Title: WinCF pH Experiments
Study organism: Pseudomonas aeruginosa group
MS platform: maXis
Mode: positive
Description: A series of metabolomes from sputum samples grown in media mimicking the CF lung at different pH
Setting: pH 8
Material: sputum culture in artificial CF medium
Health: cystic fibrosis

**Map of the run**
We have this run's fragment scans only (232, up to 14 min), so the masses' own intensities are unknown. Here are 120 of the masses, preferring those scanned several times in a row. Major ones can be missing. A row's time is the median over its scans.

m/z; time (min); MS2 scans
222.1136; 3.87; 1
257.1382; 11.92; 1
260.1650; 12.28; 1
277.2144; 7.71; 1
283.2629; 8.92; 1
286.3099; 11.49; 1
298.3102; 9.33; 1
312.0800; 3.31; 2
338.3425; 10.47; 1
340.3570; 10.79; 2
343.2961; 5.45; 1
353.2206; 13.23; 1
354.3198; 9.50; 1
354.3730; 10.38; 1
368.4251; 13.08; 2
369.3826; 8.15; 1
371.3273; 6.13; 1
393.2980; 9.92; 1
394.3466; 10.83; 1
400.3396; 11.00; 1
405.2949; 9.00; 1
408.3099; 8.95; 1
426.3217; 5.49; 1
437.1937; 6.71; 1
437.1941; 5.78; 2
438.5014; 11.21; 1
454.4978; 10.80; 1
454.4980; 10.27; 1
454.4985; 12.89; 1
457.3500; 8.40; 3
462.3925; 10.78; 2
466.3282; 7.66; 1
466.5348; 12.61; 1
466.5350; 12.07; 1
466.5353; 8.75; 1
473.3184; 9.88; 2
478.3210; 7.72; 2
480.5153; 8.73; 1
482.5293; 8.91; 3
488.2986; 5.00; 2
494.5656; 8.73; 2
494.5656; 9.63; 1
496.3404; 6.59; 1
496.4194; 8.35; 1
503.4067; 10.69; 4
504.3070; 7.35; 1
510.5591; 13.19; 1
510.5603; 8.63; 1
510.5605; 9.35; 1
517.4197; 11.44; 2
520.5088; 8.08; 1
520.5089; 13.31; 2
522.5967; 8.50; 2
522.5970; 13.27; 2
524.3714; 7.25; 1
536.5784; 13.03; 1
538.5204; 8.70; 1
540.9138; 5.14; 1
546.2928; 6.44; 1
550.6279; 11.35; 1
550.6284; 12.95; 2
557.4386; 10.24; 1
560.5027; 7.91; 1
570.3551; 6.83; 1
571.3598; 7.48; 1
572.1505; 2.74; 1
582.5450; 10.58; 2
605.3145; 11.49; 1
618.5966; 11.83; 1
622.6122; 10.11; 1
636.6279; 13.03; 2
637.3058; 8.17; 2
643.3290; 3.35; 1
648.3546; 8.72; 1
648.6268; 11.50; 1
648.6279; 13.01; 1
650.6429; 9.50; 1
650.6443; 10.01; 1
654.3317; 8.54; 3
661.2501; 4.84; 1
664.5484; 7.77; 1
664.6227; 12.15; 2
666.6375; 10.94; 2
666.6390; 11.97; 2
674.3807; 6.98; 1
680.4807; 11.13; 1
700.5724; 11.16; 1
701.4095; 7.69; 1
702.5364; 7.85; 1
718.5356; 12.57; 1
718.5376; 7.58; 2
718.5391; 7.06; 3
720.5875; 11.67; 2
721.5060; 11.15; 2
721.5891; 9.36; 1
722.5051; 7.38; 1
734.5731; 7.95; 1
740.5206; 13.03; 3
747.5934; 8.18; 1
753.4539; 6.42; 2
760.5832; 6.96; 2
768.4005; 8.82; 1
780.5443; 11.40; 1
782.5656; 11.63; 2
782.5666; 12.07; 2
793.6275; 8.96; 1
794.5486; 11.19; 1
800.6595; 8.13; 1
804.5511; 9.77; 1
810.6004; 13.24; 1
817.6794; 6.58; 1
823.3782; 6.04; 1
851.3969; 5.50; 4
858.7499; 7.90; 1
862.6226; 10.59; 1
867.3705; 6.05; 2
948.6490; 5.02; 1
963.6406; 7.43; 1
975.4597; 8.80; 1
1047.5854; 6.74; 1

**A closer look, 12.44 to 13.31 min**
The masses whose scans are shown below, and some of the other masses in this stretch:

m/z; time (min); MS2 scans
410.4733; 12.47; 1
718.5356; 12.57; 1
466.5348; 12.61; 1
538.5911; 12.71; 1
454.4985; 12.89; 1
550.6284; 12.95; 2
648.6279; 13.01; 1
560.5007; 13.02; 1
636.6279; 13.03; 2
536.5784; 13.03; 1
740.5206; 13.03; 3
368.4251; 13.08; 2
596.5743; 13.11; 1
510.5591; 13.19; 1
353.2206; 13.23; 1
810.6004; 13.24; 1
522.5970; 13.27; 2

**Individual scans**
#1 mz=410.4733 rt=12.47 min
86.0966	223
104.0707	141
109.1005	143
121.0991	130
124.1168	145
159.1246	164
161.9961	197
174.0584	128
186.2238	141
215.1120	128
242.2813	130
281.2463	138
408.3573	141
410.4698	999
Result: Ion formula probably C28H60N+. This scan alone may not settle the call. Much of the strong signal is not assigned to this ion.

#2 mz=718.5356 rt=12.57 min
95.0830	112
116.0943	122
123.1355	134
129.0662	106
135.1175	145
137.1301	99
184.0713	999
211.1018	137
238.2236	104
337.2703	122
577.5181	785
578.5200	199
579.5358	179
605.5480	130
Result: Ion formula C39H77NO8P+; adduct and structure open.

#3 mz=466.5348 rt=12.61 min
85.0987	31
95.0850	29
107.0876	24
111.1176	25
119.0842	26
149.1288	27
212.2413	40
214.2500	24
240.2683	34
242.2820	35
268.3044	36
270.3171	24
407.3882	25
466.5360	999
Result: Ion formula probably C32H68N+.

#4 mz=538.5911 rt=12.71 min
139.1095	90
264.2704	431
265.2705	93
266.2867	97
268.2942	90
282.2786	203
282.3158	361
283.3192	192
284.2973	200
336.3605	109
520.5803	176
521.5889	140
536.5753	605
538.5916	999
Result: Ion formula probably C36H76NO+.

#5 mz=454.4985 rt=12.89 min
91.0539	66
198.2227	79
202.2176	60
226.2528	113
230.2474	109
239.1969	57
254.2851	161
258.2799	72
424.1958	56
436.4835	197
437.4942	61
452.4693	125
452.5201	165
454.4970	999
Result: Ion formula probably C30H64NO+.

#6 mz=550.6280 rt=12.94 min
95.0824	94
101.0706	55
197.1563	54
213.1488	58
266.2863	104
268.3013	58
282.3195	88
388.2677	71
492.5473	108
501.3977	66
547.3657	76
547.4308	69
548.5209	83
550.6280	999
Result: Ion formula probably C38H80N+.

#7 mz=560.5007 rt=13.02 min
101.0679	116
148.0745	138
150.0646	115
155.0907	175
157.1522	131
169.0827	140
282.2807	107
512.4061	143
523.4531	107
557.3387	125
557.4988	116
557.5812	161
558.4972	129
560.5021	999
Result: Ion formula C34H67NNaO3+; adduct and structure open. Another ion of the same compound would help confirm this.

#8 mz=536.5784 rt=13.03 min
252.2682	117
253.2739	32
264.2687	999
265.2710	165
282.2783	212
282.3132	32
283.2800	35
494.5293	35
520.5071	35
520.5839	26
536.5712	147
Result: Ion formula probably C36H74NO+. The call may need more than this one scan.
Fragment ions: 536.5712 C36H74NO+ (precursor); 282.2783 C18H36NO+; 264.2687 C18H34N+; 252.2682 C17H34N+

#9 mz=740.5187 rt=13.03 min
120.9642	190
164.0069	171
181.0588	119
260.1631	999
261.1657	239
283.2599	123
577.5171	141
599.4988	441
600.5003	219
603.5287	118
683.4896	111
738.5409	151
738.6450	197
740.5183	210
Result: Ion formula probably C39H76NNaO8P+. This scan alone may not settle the call.
Fragment ions: 740.5183 C39H76NNaO8P+ (precursor); 603.5287 C37H72NaO4+; 599.4988 C37H68NaO4+

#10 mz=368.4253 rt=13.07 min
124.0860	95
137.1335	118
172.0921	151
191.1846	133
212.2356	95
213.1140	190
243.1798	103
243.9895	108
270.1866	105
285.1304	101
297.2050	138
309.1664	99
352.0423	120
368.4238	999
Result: Ion formula probably C25H54N+.

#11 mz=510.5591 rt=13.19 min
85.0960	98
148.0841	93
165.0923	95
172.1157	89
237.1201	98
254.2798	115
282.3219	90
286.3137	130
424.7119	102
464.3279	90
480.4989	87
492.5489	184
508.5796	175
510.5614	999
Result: Ion formula probably C34H72NO+. This scan alone may not settle the call.

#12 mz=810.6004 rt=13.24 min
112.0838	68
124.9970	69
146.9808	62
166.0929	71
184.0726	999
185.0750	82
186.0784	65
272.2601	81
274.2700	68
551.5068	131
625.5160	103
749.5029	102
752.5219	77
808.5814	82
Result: Likely the lipid PC 38:4 (C46H84NO8P, [M+H]+).
Fragment ions: 752.5219 C42H75NO8P+ (loss of C4H10); 551.5068 C38H65NO+•

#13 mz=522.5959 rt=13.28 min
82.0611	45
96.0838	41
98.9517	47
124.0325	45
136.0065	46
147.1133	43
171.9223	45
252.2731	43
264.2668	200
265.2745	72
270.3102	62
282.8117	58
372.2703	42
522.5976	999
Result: Ion formula probably C36H76N+.

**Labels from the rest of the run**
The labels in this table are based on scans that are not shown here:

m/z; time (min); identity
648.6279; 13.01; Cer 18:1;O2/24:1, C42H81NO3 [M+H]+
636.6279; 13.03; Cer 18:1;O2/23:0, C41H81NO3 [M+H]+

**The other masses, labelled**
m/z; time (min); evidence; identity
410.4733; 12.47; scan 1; tentatively C28H60N+ (the spectrum may be mixed)
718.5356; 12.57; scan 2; probably C39H77NO8P+
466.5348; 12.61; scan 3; tentatively C32H68N+
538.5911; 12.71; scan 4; tentatively C36H76NO+
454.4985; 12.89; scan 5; tentatively C30H64NO+
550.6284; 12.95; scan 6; tentatively C38H80N+
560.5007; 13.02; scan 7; probably C34H67NNaO3+
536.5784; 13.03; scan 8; tentatively C36H74NO+
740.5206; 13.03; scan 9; tentatively C39H76NNaO8P+
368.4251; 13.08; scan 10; tentatively C25H54N+
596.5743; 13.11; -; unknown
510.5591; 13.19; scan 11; tentatively C34H72NO+
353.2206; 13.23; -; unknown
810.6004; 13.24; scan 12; likely PC 38:4, C46H84NO8P [M+H]+
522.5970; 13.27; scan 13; tentatively C36H76N+